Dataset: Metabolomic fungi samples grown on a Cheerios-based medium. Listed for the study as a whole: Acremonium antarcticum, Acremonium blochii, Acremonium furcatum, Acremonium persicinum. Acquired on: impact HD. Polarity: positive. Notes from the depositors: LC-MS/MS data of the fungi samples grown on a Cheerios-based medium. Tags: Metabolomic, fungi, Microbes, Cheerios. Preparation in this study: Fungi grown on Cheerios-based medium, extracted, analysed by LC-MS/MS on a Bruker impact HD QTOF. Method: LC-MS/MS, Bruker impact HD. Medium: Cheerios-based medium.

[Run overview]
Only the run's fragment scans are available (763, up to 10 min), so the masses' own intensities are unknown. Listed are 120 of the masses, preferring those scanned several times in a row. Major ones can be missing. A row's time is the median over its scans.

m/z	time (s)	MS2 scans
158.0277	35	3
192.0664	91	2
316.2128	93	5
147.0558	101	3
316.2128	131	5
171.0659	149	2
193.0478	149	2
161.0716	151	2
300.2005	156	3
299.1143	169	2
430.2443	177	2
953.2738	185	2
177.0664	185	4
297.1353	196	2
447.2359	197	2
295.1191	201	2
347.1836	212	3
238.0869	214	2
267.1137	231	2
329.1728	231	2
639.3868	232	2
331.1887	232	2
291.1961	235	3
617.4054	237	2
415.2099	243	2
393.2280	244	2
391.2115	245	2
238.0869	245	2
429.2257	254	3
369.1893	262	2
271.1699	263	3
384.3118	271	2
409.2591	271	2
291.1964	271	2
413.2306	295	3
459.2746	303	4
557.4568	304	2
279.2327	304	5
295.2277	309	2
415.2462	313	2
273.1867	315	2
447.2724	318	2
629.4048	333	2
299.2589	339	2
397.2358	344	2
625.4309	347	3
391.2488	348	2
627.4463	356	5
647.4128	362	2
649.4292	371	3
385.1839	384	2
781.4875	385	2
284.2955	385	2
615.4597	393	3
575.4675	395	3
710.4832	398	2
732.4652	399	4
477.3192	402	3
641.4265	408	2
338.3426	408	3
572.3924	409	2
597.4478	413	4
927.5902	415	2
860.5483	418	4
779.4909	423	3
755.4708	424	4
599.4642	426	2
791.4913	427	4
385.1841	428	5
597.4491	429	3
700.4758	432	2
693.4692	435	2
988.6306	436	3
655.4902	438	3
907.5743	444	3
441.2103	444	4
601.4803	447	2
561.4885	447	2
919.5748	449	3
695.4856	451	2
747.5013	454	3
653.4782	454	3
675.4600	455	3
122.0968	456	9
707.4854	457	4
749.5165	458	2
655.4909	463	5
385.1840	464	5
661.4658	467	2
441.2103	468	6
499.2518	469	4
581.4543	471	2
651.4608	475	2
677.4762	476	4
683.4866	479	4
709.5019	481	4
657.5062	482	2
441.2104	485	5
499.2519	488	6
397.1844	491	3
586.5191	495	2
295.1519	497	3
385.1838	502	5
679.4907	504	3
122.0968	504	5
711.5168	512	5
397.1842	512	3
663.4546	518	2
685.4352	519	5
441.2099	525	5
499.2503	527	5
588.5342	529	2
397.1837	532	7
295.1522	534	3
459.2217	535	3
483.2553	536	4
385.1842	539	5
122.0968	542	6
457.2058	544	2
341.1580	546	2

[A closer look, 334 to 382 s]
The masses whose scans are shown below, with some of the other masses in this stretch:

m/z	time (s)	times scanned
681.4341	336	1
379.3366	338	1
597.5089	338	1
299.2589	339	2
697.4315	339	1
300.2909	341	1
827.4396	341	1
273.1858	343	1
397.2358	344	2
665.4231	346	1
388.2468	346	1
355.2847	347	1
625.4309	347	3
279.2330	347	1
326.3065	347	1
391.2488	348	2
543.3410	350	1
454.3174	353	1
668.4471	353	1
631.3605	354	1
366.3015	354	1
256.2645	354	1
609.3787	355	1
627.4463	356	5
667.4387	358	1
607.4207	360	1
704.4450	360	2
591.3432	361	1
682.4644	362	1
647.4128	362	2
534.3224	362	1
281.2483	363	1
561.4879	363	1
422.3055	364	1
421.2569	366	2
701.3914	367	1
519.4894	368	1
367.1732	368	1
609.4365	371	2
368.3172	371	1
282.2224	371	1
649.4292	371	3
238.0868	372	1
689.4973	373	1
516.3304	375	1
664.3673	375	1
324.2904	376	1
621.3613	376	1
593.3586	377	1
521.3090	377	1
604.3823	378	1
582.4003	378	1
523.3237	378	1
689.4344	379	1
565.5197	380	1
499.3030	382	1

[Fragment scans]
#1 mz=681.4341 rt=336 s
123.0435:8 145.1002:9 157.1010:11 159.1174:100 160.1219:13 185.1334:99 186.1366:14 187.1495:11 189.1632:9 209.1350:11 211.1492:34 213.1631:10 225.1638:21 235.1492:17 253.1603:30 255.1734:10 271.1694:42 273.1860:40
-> By mass alone: 159.1174 C12H15+.

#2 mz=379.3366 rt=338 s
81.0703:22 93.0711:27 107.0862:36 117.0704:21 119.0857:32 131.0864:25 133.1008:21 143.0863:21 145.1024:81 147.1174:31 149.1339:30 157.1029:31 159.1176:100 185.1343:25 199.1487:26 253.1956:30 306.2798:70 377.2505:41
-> The ion is C28H43+. Likely class: Steroids and steroid derivatives.
Fragment ions:
m/z 81.0703 C6H9+
m/z 93.0711 C7H9+
m/z 107.0862 C8H11+
m/z 117.0704 C9H9+
m/z 119.0857 C9H11+
m/z 131.0864 C10H11+
m/z 133.1008 C10H13+
m/z 143.0863 C11H11+
m/z 145.1024 C11H13+
m/z 147.1174 C11H15+
m/z 149.1339 C11H17+
m/z 159.1176 C12H15+
m/z 199.1487 C15H19+ loss of C13H24
m/z 253.1956 C19H25+ loss of C9H18

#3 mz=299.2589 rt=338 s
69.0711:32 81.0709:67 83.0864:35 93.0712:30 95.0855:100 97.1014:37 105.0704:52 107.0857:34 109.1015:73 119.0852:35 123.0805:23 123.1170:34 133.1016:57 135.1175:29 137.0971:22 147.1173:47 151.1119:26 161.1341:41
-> Likely formula C18H34O3 ([M+H]+, ion C18H35O3+).
Fragment ions:
m/z 69.0711 C5H9+
m/z 81.0709 C6H9+
m/z 83.0864 C6H11+
m/z 95.0855 C7H11+
m/z 97.1014 C7H13+
m/z 105.0704 C8H9+
m/z 107.0857 C8H11+
m/z 109.1015 C8H13+ loss of C10H22O3
m/z 119.0852 C9H11+
m/z 123.0805 C8H11O+
m/z 123.1170 C9H15+ loss of C9H20O3
m/z 133.1016 C10H13+
m/z 135.1175 C10H15+
m/z 137.0971 C9H13O+
m/z 147.1173 C11H15+
m/z 151.1119 C10H15O+
Chance of each structure for C18H34O3 [M+H]+:
FA 18:1+1O, CCCCCCCCC1OC1CCCCCCCC(=O)O, p=0.30
10-Oxooctadecanoic acid, CCCCCCCCC(=O)CCCCCCCCC(=O)O, p=0.05
12-Oxooctadecanoic acid, CCCCCCC(=O)CCCCCCCCCCC(=O)O, p=0.04
none of these, p=0.61

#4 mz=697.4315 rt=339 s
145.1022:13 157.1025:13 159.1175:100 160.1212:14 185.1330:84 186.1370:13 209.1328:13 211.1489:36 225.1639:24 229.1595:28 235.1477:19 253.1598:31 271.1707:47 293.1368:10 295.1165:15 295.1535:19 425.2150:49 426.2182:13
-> By mass alone: 159.1175 C12H15+, 145.1022 C11H13+.

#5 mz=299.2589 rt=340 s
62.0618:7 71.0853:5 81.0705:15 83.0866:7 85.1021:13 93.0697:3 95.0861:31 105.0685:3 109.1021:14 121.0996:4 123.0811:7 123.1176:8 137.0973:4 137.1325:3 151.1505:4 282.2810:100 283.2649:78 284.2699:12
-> Tentative composition C18H35O3+. This scan alone may not settle the call.

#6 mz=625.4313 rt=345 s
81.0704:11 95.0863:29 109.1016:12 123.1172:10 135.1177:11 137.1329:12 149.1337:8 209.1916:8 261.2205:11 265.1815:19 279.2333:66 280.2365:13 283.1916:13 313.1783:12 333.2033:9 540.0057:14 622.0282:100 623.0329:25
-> By mass alone: 137.1329 C10H17+, 135.1177 C10H15+, 123.1172 C9H15+, 109.1016 C8H13+, 95.0863 C7H11+, 81.0704 C6H9+.

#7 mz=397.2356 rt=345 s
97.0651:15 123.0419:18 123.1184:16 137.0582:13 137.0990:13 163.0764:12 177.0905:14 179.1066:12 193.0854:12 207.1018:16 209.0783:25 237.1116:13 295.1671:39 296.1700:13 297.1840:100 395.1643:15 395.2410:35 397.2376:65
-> Tentative composition C23H34NaO4+.
Fragment ions:
m/z 97.0651 C6H9O+
m/z 137.0582 C6H10NaO2+
m/z 163.0764 C10H11O2+
m/z 179.1066 C11H15O2+
m/z 207.1018 C12H15O3+ loss of C11H19NaO
m/z 209.0783 C9H14NaO4+ loss of C14H20
m/z 237.1116 C11H18NaO4+ loss of C12H16
m/z 295.1671 C18H24NaO2+ loss of C5H10O2
m/z 297.1840 C18H26NaO2+ loss of C5H8O2
m/z 397.2376 C23H34NaO4+ precursor

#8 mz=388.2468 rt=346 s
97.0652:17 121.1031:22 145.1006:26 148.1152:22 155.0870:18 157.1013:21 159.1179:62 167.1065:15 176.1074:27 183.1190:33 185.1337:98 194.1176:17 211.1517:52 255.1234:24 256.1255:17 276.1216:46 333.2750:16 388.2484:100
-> The ion is C21H35NNaO4+. Another ion of the same compound would help confirm this.
Fragment ions:
m/z 97.0652 C6H9O+
m/z 155.0870 C12H11+
m/z 157.1013 C12H13+
m/z 159.1179 C12H15+
m/z 167.1065 C10H15O2+
m/z 176.1074 C11H14NO+
m/z 185.1337 C14H17+
m/z 194.1176 C11H16NO2+ loss of C10H19NaO2
m/z 276.1216 C13H19NNaO4+ loss of C8H16
m/z 388.2484 C21H35NNaO4+ precursor

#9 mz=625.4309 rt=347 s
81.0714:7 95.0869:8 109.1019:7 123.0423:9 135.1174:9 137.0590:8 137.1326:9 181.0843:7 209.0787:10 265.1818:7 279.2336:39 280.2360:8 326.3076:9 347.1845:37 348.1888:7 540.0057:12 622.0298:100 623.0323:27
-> By mass alone: 137.1326 C10H17+, 135.1174 C10H15+, 109.1019 C8H13+.

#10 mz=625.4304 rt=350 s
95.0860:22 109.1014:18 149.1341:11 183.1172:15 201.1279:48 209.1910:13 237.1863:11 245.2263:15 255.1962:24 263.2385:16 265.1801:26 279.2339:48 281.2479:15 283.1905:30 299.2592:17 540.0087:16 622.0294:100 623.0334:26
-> By mass alone: 109.1014 C8H13+, 95.0860 C7H11+.

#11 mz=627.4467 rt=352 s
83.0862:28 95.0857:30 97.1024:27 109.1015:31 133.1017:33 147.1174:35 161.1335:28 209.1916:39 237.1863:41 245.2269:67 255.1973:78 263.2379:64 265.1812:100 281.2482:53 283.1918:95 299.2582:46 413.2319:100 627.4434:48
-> By mass alone: 161.1335 C12H17+, 147.1174 C11H15+, 133.1017 C10H13+, 109.1015 C8H13+, 95.0857 C7H11+, 83.0862 C6H11+. Candidate ion formulas, none certain: C35H63O9+ 0.27.

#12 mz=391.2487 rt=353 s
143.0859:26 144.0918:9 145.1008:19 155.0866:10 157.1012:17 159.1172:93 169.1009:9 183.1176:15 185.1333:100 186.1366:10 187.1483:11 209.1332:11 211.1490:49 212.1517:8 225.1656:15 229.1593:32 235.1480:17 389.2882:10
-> [M+H]+ of Mevastatin (C23H34O5); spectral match. CCC(C)C(=O)OC1CCC=C2C=CC(C)C(CCC3CC(O)CC(=O)O3)C21. (Organoheterocyclic compounds > Lactones).
Fragment ions:
m/z 143.0859 C11H11+
m/z 145.1008 C11H13+
m/z 155.0866 C12H11+
m/z 157.1012 C12H13+
m/z 159.1172 C12H15+
m/z 169.1009 C13H13+
m/z 183.1176 C14H15+
m/z 185.1333 C14H17+
m/z 187.1483 C14H19+
m/z 209.1332 C16H17+
m/z 211.1490 C16H19+ loss of C7H16O5
m/z 229.1593 C16H21O+ loss of C7H14O4

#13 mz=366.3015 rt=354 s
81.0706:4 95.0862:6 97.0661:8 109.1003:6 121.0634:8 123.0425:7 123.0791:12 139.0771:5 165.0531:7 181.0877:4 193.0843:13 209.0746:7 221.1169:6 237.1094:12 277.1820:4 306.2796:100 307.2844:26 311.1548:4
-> The ion is C22H40NO3+.
Fragment ions:
m/z 95.0862 C7H11+
m/z 97.0661 C6H9O+
m/z 306.2796 C20H36NO+ loss of C2H4O2

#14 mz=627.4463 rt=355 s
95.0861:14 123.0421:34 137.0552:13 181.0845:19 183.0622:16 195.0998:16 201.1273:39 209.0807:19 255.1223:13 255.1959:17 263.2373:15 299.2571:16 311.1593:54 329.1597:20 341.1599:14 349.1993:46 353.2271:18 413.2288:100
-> By mass alone: 95.0861 C7H11+.

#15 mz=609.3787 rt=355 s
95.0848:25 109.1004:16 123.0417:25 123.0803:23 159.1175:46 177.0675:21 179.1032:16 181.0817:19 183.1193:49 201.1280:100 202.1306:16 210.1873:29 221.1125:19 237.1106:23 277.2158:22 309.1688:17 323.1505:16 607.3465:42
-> Tentative composition C35H54NaO7+.
Fragment ions:
m/z 123.0803 C8H11O+
m/z 159.1175 C12H15+
m/z 201.1280 C14H17O+
m/z 237.1106 C11H18NaO4+
m/z 277.2158 C16H30NaO2+
m/z 309.1688 C15H26NaO5+
m/z 323.1505 C17H23O6+

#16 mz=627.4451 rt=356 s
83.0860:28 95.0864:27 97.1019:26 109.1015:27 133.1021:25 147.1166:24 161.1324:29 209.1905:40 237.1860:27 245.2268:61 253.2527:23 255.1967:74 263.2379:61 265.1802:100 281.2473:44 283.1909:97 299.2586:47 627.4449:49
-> By mass alone: 161.1324 C12H17+, 133.1021 C10H13+, 109.1015 C8H13+, 97.1019 C7H13+, 95.0864 C7H11+, 83.0860 C6H11+. Candidate ion formulas, none certain: C42H59O4+ 0.09.

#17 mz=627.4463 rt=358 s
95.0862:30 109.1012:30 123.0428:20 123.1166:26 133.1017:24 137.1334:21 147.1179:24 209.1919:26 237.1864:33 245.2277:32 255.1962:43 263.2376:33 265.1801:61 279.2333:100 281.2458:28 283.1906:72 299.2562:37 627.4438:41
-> By mass alone: 147.1179 C11H15+, 137.1334 C10H17+, 133.1017 C10H13+, 123.1166 C9H15+, 109.1012 C8H13+, 95.0862 C7H11+.

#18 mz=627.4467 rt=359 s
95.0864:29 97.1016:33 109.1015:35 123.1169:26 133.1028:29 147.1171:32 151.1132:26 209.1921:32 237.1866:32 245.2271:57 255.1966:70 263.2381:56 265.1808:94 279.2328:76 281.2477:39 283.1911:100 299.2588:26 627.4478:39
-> By mass alone: 147.1171 C11H15+, 123.1169 C9H15+, 109.1015 C8H13+, 97.1016 C7H13+, 95.0864 C7H11+.

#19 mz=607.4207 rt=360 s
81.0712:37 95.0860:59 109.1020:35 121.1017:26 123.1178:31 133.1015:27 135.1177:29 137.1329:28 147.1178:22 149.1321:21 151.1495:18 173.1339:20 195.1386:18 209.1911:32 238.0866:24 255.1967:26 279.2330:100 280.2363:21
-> The ion is C35H59O8+.
Fragment ions:
m/z 95.0860 C7H11+
m/z 109.1020 C8H13+
m/z 121.1017 C9H13+
m/z 123.1178 C9H15+
m/z 133.1015 C10H13+
m/z 135.1177 C10H15+
m/z 137.1329 C10H17+
m/z 147.1178 C11H15+
m/z 149.1321 C11H17+
m/z 151.1495 C11H19+
m/z 173.1339 C13H17+
m/z 195.1386 C12H19O2+
m/z 209.1911 C14H25O+
m/z 255.1967 C15H27O3+
m/z 279.2330 C18H31O2+

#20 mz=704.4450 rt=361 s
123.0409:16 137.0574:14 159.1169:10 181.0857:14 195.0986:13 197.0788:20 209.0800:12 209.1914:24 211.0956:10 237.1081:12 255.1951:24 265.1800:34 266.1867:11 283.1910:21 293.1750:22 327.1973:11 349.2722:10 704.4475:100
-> Tentative composition C36H63N3NaO9+. This scan alone may not settle the call.
Fragment ions:
m/z 137.0574 C6H10NaO2+
m/z 159.1169 C12H15+
m/z 181.0857 C10H13O3+
m/z 195.0986 C6H15N2O5+
m/z 197.0788 C8H14NaO4+
m/z 209.1914 C14H25O+
m/z 211.0956 C9H16NaO4+
m/z 237.1081 C8H17N2O6+
m/z 265.1800 C16H25O3+
m/z 266.1867 C14H24N3O2+
m/z 283.1910 C16H27O4+
m/z 293.1750 C17H25O4+
m/z 327.1973 C21H27O3+
m/z 704.4475 C36H63N3NaO9+ precursor
Chance of each structure for C36H63N3O9 [M+Na]+:
Enniatin A, CCC(C)C1C(=O)OC(C(C)C)C(=O)N(C)C(C(C)CC)C(=O)OC(C(C)C)C(=O)N(C)C(C(C)CC)C(=O)OC(C(C)C)C(=O)N1C, p=0.14
CCC(C)C1OC(=O)C(C(C)C)N(C)C(=O)C(C(C)CC)OC(=O)C(C(C)C)N(C)C(=O)C(C(C)CC)OC(=O)C(C(C)C)N(C)C1=O, p=0.07
Enniatin C, CC(C)CC1C(=O)OC(C(C)C)C(=O)N(C)C(CC(C)C)C(=O)OC(C(C)C)C(=O)N(C)C(CC(C)C)C(=O)OC(C(C)C)C(=O)N1C, p=0.05
none of these, p=0.74

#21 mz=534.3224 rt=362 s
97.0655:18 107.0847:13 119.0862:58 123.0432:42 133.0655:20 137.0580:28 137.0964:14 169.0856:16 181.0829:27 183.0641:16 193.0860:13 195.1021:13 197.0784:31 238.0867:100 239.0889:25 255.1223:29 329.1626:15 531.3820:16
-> By mass alone: 137.0964 C9H13O+, 119.0862 C9H11+, 97.0655 C6H9O+.

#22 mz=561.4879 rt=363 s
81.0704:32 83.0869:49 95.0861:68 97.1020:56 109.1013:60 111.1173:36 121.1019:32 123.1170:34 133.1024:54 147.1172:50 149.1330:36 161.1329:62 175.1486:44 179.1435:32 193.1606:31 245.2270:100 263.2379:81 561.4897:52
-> The ion is C36H65O4+. Likely class: Fatty Acyls.
Fragment ions:
m/z 81.0704 C6H9+
m/z 95.0861 C7H11+
m/z 97.1020 C7H13+
m/z 109.1013 C8H13+
m/z 111.1173 C8H15+
m/z 121.1019 C9H13+
m/z 123.1170 C9H15+
m/z 133.1024 C10H13+
m/z 147.1172 C11H15+
m/z 149.1330 C11H17+
m/z 161.1329 C12H17+
m/z 175.1486 C13H19+
m/z 179.1435 C12H19O+
m/z 245.2270 C18H29+
m/z 263.2379 C18H31O+
m/z 561.4897 C36H65O4+ precursor

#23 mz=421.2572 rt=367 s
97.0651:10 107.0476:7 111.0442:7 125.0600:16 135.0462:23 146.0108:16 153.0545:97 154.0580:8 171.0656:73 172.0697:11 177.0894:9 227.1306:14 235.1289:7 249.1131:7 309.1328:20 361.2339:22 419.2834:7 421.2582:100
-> Tentative composition C22H38NaO6+.
Fragment ions:
m/z 97.0651 C6H9O+
m/z 107.0476 C5H8NaO+
m/z 111.0442 C6H7O2+
m/z 125.0600 C7H9O2+
m/z 153.0545 C8H9O3+
m/z 171.0656 C8H11O4+
m/z 177.0894 C9H14NaO2+
m/z 309.1328 C14H22NaO6+ loss of C8H16
m/z 421.2582 C22H38NaO6+ precursor

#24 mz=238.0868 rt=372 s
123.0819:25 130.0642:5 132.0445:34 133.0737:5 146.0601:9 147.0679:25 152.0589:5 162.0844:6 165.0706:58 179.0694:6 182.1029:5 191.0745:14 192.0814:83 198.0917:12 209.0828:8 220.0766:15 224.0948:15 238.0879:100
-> [M+H]+ of C15H11NO2; best candidate, uncertain: Viridicatin, Oc1nc2ccccc2c(-c2ccccc2)c1O. Likely class: Quinolines and derivatives.
Fragment ions:
m/z 132.0445 C8H6NO+ loss of C7H6O
m/z 146.0601 C9H8NO+ loss of C6H4O
m/z 147.0679 C9H9NO+•
m/z 165.0706 C13H9+ loss of C2H3NO2
m/z 191.0745 C14H9N+•
m/z 192.0814 C14H10N+ loss of CH2O2
m/z 220.0766 C15H10NO+ loss of H2O
m/z 238.0879 C15H12NO2+ precursor
Chance of each structure for C15H11NO2 [M+H]+:
Viridicatin, Oc1nc2ccccc2c(-c2ccccc2)c1O, p=0.61
5-hydroxy-3-phenyl-1H-quinolin-2-one, O=c1[nH]c2cccc(O)c2cc1-c1ccccc1, p=0.08
3-hydroxy-2-phenyl-1H-quinolin-4-one, O=c1c(O)c(-c2ccccc2)[nH]c2ccccc12, p=0.04
none of these, p=0.27

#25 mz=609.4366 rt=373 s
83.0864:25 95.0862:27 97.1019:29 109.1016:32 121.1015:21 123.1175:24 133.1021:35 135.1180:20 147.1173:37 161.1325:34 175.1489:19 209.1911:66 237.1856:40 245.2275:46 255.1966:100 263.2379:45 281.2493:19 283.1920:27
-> Candidate ion formulas, none certain: C35H61O8+ 0.84. Top candidate: [M+H]+ of C35H60O8. Under C35H61O8+: fragments: 283.1920 C16H27O4+, 281.2493 C18H33O2+, 263.2379 C18H31O+, 255.1966 C15H27O3+, 245.2275 C18H29+, 237.1856 C15H25O2+, 209.1911 C14H25O+, 175.1489 C13H19+, 161.1325 C12H17+, 147.1173 C11H15+, 135.1180 C10H15+, 133.1021 C10H13+, 123.1175 C9H15+, 121.1015 C9H13+, 109.1016 C8H13+, 97.1019 C7H13+, 95.0862 C7H11+, 83.0864 C6H11+.

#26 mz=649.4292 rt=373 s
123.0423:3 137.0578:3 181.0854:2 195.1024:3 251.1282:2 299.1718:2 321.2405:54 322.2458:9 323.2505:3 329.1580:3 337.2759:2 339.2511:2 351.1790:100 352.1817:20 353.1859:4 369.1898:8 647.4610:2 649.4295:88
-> No annotation.

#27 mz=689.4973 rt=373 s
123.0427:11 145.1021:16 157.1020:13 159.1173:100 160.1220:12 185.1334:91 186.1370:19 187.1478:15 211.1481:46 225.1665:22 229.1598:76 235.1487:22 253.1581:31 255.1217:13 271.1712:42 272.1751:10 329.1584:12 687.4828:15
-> By mass alone: 159.1173 C12H15+, 157.1020 C12H13+, 145.1021 C11H13+.

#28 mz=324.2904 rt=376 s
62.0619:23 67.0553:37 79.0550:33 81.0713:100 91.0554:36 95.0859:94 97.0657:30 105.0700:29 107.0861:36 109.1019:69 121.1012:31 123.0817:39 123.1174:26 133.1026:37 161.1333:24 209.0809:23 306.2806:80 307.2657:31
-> The ion is C20H38NO2+.
Fragment ions:
m/z 67.0553 C5H7+
m/z 79.0550 C6H7+
m/z 91.0554 C7H7+
m/z 95.0859 C7H11+
m/z 97.0657 C6H9O+
m/z 105.0700 C8H9+
m/z 107.0861 C8H11+
m/z 109.1019 C8H13+
m/z 121.1012 C9H13+
m/z 123.0817 C8H11O+
m/z 123.1174 C9H15+
m/z 133.1026 C10H13+
m/z 161.1333 C12H17+
m/z 306.2806 C20H36NO+ loss of H2O

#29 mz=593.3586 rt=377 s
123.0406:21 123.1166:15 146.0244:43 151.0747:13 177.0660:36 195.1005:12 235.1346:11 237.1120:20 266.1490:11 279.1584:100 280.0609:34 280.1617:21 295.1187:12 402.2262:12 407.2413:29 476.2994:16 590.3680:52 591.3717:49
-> By mass alone: 123.1166 C9H15+.

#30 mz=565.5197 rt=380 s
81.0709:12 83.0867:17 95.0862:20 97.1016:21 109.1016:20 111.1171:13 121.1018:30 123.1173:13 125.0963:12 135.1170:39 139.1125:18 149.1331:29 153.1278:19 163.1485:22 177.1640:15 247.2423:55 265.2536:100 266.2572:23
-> The ion is C36H69O4+. Likely class: Fatty Acyls.
Fragment ions:
m/z 81.0709 C6H9+
m/z 83.0867 C6H11+
m/z 95.0862 C7H11+
m/z 97.1016 C7H13+
m/z 109.1016 C8H13+
m/z 111.1171 C8H15+
m/z 121.1018 C9H13+
m/z 123.1173 C9H15+
m/z 125.0963 C8H13O+
m/z 135.1170 C10H15+
m/z 139.1125 C9H15O+
m/z 149.1331 C11H17+
m/z 153.1278 C10H17O+
m/z 163.1485 C12H19+
m/z 177.1640 C13H21+
m/z 247.2423 C18H31+
m/z 265.2536 C18H33O+

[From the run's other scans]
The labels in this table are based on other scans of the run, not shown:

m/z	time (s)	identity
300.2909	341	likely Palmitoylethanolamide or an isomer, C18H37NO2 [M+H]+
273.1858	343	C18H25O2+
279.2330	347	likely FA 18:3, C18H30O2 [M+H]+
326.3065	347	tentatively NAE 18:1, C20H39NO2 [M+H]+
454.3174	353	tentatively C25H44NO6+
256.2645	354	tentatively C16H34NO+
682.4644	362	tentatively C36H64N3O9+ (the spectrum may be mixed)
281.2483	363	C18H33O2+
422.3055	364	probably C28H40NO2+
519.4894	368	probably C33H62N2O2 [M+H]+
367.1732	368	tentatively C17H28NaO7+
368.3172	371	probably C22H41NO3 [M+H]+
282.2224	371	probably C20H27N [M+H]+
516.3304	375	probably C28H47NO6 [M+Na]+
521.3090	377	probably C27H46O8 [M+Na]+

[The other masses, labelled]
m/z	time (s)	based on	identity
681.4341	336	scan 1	unknown
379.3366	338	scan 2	C28H43+
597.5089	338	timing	probably [2M+H]+ of the molecule that gives 299.2589 (C18H34O3)
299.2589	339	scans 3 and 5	probably C18H34O3 [M+H]+
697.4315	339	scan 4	unknown
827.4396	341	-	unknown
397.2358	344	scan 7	tentatively C23H34NaO4+
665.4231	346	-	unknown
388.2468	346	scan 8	probably C21H35NNaO4+
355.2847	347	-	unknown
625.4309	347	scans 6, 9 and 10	unknown
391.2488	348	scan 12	putatively Mevastatin, C23H34O5 [M+H]+
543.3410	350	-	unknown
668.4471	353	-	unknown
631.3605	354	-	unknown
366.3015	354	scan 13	C22H40NO3+
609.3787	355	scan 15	tentatively C35H54NaO7+
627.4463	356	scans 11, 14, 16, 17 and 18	unknown
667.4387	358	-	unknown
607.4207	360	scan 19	C35H59O8+
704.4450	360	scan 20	tentatively C36H63N3NaO9+
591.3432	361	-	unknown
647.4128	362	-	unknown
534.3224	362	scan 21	unknown
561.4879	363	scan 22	C36H65O4+
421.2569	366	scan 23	tentatively C22H38NaO6+
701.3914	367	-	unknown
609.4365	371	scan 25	unknown
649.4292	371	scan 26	unknown
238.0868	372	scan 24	tentatively Viridicatin, C15H11NO2 [M+H]+
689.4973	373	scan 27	unknown
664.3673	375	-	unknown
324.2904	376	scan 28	C20H38NO2+
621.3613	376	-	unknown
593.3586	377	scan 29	unknown
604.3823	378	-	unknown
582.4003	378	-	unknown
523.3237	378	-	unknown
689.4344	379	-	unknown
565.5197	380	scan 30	C36H69O4+
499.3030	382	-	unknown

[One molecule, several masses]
- At 339 s, 2 masses probably come from one molecule, C18H34O3: 299.2589 [M+H]+ and 597.5089 [2M+H]+.